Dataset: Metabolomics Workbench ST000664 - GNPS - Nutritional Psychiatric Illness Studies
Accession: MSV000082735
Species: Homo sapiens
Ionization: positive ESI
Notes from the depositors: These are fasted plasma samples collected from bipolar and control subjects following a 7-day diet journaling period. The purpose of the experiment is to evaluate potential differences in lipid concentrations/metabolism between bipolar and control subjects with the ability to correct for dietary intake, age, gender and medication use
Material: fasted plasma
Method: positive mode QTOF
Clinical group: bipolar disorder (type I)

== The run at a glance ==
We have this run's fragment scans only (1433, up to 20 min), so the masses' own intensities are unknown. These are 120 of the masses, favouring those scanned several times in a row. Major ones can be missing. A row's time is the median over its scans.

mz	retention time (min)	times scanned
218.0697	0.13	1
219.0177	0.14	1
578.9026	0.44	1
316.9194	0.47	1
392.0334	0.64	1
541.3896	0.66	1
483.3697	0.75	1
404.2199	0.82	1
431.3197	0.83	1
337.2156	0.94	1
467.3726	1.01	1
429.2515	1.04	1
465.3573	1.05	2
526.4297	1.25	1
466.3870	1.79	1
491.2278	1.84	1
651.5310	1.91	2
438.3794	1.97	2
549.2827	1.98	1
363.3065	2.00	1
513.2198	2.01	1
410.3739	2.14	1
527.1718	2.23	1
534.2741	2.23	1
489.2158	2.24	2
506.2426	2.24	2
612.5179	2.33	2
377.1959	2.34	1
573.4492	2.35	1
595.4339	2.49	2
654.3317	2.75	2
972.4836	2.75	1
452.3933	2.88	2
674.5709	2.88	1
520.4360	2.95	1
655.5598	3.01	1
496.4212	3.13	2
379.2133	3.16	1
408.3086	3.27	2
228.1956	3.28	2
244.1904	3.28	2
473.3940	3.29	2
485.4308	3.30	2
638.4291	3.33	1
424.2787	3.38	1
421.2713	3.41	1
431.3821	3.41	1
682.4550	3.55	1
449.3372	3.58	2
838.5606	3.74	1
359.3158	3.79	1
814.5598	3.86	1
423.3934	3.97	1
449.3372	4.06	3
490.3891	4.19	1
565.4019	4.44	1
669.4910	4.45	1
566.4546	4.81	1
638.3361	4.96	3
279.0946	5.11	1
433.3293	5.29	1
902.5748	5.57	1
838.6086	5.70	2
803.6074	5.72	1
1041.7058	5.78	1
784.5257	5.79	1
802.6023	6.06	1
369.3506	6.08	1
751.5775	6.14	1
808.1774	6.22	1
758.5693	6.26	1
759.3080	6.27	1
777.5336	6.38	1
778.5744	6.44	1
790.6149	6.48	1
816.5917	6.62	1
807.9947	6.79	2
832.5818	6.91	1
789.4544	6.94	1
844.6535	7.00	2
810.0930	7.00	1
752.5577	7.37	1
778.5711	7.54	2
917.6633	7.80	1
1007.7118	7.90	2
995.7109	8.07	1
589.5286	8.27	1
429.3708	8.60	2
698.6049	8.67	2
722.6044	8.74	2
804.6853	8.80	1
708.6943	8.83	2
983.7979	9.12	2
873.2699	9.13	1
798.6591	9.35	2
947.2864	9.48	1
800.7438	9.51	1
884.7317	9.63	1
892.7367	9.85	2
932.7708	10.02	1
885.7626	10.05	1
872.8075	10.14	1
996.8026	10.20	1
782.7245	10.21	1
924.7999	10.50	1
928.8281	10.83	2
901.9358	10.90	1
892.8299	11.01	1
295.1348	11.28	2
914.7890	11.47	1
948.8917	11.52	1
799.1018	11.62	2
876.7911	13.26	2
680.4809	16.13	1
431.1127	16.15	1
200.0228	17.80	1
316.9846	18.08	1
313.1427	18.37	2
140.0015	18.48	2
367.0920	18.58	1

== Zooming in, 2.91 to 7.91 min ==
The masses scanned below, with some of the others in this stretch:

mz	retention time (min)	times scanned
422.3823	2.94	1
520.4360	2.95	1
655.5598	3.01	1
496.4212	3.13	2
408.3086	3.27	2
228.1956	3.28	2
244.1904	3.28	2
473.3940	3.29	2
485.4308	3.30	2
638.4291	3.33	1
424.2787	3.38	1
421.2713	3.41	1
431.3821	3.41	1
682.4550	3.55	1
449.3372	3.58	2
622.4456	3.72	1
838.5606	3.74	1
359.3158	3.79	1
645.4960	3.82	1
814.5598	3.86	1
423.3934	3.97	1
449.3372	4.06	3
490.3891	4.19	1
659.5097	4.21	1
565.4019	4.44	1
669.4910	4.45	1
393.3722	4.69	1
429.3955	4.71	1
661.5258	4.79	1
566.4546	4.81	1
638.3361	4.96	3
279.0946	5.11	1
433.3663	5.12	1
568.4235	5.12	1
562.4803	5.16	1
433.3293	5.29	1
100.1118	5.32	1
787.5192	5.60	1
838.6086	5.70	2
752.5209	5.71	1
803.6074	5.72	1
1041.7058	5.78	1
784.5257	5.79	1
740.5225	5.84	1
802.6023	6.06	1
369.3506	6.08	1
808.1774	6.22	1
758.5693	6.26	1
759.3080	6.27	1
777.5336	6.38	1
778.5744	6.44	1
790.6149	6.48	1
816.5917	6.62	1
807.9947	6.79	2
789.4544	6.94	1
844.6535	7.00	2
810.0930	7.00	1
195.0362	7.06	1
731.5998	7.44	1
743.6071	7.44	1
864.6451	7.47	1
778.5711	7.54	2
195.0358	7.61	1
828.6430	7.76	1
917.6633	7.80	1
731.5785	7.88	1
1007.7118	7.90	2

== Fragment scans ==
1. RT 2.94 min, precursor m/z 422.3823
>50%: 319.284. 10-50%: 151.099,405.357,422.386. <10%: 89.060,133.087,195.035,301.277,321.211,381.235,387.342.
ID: Likely formula C23H48O5 ([M+NH4]+, ion C23H52NO5+). Class: Organooxygen compounds.
Fragment ions: 422.386: C23H52NO5+ precursor | 405.357: C23H49O5+ (NH3 lost) | 319.284: C18H39O4+ (C5H13NO lost)

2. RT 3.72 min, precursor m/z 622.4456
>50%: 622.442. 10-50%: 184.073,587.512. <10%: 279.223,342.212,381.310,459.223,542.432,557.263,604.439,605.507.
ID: PC 24:0, C32H64NO8P, [M+H]+; phosphatidylcholine by its class-specific fragments.
Fragment ions: 622.442: C32H65NO8P+ precursor | 604.439: C32H63NO7P+ (H2O lost) | 542.432: C31H61NO4P+ (CH4O4 lost)

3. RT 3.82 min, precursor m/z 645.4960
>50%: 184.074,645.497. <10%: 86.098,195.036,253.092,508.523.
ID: Fragments are those of a sphingomyelin. Mass fits SM 30:2;O2, C35H69N2O6P, as [M+H]+.
Fragment ions: 645.497: C35H70N2O6P+ precursor | 184.074: C5H15NO4P+

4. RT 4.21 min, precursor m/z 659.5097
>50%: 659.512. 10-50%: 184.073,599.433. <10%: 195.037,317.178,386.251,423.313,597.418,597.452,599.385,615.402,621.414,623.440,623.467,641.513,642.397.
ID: Lipid: SM 31:2;O2 (C36H71N2O6P, [M+H]+).
Fragment ions: 659.512: C36H72N2O6P+ precursor | 599.433: C33H62NO6P+• | 184.073: C5H15NO4P+

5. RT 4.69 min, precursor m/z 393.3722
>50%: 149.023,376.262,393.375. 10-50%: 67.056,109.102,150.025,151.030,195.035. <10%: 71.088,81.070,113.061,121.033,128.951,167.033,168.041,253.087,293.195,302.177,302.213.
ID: By mass alone: 113.061 C6H9O2+, 109.102 C8H13+. No formula scored well. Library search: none.

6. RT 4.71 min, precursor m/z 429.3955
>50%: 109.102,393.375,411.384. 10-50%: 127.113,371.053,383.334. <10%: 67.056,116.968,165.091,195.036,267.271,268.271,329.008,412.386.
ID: Likely formula C26H52O4 ([M+H]+, ion C26H53O4+). Class: Fatty Acyls.
Fragment ions: 411.384: C26H51O3+ (H2O lost) | 393.375: C26H49O2+ (2 H2O lost) | 127.113: C8H15O+ | 109.102: C8H13+

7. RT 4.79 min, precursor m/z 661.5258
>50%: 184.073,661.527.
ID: [M+H]+ of SM 31:1;O2, C36H73N2O6P (rule-based lipid annotation).
Fragment ions: 661.527: C36H74N2O6P+ precursor | 184.073: C5H15NO4P+

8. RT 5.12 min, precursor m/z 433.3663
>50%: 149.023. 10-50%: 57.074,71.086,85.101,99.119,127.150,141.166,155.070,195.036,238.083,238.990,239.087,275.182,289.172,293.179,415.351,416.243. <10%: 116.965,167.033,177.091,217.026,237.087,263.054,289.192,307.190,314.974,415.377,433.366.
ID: The ion is C28H49O3+.

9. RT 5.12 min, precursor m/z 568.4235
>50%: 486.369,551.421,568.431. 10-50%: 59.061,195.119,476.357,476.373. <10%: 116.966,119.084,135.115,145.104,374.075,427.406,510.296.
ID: Precursor loses C2H8NO4P to 427.406. By mass alone: 59.061 C2H7N2+. No formula scored well. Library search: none.

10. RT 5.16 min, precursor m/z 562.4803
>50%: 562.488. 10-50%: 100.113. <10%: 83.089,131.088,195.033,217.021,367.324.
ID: By mass alone: 100.113 C6H14N+. Formula candidates: C35H64NO4+ 0.40. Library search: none.

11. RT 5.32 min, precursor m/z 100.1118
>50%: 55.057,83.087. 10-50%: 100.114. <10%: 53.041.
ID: Ion formula probably C6H14N+. A better scan would help confirm this.

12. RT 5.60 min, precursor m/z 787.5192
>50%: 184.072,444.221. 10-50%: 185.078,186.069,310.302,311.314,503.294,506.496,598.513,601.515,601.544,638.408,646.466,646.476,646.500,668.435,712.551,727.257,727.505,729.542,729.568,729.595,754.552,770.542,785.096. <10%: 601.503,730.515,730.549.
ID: Ion formula probably C41H76N2O10P+.

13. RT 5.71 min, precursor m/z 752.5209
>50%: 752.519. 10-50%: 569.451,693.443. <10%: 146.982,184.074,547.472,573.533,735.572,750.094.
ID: The ion is C40H76NNaO8P+. Class: Glycerophospholipids.
Fragment ions: 752.519: C40H76NNaO8P+ precursor | 146.982: C2H5NaO4P+

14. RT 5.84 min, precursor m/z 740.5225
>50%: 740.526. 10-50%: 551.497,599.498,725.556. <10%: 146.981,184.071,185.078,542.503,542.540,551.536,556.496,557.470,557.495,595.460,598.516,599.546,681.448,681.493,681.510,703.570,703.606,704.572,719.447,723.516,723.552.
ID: Ion formula probably C41H75NO8P+. Class: Glycerophospholipids.
Fragment ions: 740.526: C41H75NO8P+ precursor | 681.448: C38H66O8P+ (C3H9N lost) | 599.546: C40H71O3+ (CH4NO5P lost) | 557.495: C37H65O3+ (C4H10NO5P lost) | 556.496: C33H66NO5+ (C8H9O3P lost)

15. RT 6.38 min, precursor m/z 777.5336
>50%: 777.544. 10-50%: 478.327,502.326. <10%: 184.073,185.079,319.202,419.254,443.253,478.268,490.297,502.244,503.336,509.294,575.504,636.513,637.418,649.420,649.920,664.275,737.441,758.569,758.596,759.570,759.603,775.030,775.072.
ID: Ion formula probably C40H78N2O10P+. A better scan would help confirm this.

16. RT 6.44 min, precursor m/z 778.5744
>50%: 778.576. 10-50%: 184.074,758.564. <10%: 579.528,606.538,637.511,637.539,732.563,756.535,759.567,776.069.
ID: Ion formula probably C45H81NO7P+. Class: Glycerophospholipids.
Fragment ions: 778.576: C45H81NO7P+ precursor | 184.074: C5H15NO4P+

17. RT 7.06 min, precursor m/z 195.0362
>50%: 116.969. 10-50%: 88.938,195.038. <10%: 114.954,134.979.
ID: Reads as inorganic or metal-containing ion.

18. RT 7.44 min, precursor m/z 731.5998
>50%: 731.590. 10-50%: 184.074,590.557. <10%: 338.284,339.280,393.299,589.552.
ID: Formula candidates: C41H84N2O6P+ 0.14. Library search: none.

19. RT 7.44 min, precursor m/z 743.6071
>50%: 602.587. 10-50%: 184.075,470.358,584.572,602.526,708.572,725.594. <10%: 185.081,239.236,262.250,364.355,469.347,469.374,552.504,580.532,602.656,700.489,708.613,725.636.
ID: Ion formula probably C42H84N2O6P+. Class: Organic phosphoric acids and derivatives. A better scan would help confirm this.
Fragment ions: 725.594: C42H82N2O5P+ (H2O lost) | 708.572: C42H79NO5P+ (H2O + NH3 lost) | 602.587: C40H76NO2+ (C2H8NO4P lost) | 602.526: C35H73NO4P+ (C7H11NO2 lost)

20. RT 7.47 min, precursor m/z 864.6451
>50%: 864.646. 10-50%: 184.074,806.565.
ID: Ion formula probably C50H91NO8P+.
Fragment ions: 864.646: C50H91NO8P+ precursor | 184.074: C5H15NO4P+

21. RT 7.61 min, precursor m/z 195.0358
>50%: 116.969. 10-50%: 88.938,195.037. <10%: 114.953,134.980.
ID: Reads as inorganic or metal-containing ion.

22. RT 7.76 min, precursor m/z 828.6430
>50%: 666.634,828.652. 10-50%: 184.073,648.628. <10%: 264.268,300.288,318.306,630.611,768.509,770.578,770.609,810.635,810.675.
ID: Ion formula probably C47H91NO8P+.
Fragment ions: 828.652: C47H91NO8P+ precursor | 810.635: C47H89NO7P+ (H2O lost) | 770.609: C44H85NO7P+ (C3H6O lost) | 648.628: C42H82NO3+ (C5H9O5P lost) | 184.073: C5H15NO4P+

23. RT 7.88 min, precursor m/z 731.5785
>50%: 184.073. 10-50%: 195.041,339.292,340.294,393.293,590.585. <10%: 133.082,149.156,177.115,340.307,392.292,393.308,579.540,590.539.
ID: Ion formula probably C41H81NO7P+. What was isolated is the M+1 isotope of that ion.

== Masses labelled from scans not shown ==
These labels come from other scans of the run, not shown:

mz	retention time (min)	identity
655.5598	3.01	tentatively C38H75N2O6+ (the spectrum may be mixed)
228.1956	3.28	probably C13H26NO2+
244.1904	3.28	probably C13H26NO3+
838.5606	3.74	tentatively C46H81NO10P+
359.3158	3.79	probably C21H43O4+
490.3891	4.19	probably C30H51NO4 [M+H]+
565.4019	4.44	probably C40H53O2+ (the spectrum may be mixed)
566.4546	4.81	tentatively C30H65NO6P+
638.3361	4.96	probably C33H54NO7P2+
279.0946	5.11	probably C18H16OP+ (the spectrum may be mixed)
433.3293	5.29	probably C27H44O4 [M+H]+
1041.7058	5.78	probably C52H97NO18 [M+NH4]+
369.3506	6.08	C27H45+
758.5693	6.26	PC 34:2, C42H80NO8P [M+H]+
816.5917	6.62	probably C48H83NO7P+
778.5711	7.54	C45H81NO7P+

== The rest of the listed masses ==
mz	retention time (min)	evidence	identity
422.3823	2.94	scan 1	probably C23H48O5 [M+NH4]+
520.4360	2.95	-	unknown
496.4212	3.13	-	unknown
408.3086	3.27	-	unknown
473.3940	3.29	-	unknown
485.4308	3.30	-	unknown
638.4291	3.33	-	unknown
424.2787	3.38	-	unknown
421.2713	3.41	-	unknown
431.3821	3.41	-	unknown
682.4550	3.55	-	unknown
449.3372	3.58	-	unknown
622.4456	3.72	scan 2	PC 24:0, C32H64NO8P [M+H]+
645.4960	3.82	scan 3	SM 30:2;O2, C35H69N2O6P [M+H]+
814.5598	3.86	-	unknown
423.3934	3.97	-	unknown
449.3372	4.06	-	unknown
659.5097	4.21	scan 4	SM 31:2;O2, C36H71N2O6P [M+H]+
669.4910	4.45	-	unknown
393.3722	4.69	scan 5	unknown
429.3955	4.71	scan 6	probably C26H52O4 [M+H]+
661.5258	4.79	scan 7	SM 31:1;O2, C36H73N2O6P [M+H]+
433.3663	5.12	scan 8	probably C28H49O3+
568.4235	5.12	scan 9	unknown
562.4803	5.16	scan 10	unknown
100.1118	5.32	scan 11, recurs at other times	tentatively C6H14N+ (perhaps background, or a peak's tail)
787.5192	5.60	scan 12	tentatively C41H76N2O10P+
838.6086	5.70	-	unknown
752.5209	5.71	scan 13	C40H76NNaO8P+
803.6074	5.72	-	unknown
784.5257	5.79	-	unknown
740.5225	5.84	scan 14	tentatively C41H75NO8P+
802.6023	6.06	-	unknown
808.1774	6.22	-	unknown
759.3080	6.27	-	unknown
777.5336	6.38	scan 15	tentatively C40H78N2O10P+
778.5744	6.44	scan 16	tentatively C45H81NO7P+
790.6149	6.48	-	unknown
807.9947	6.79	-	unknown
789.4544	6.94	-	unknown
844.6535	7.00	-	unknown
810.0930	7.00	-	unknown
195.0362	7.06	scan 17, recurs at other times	probably an inorganic or metal-containing ion (perhaps background, or a peak's tail)
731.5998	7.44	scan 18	unknown
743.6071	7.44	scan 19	tentatively C42H84N2O6P+
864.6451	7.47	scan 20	tentatively C50H91NO8P+
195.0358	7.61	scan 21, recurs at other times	probably an inorganic or metal-containing ion (perhaps background, or a peak's tail)
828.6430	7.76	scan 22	tentatively C47H91NO8P+
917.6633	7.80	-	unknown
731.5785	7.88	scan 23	perhaps an isotope peak of C41H81NO7P+
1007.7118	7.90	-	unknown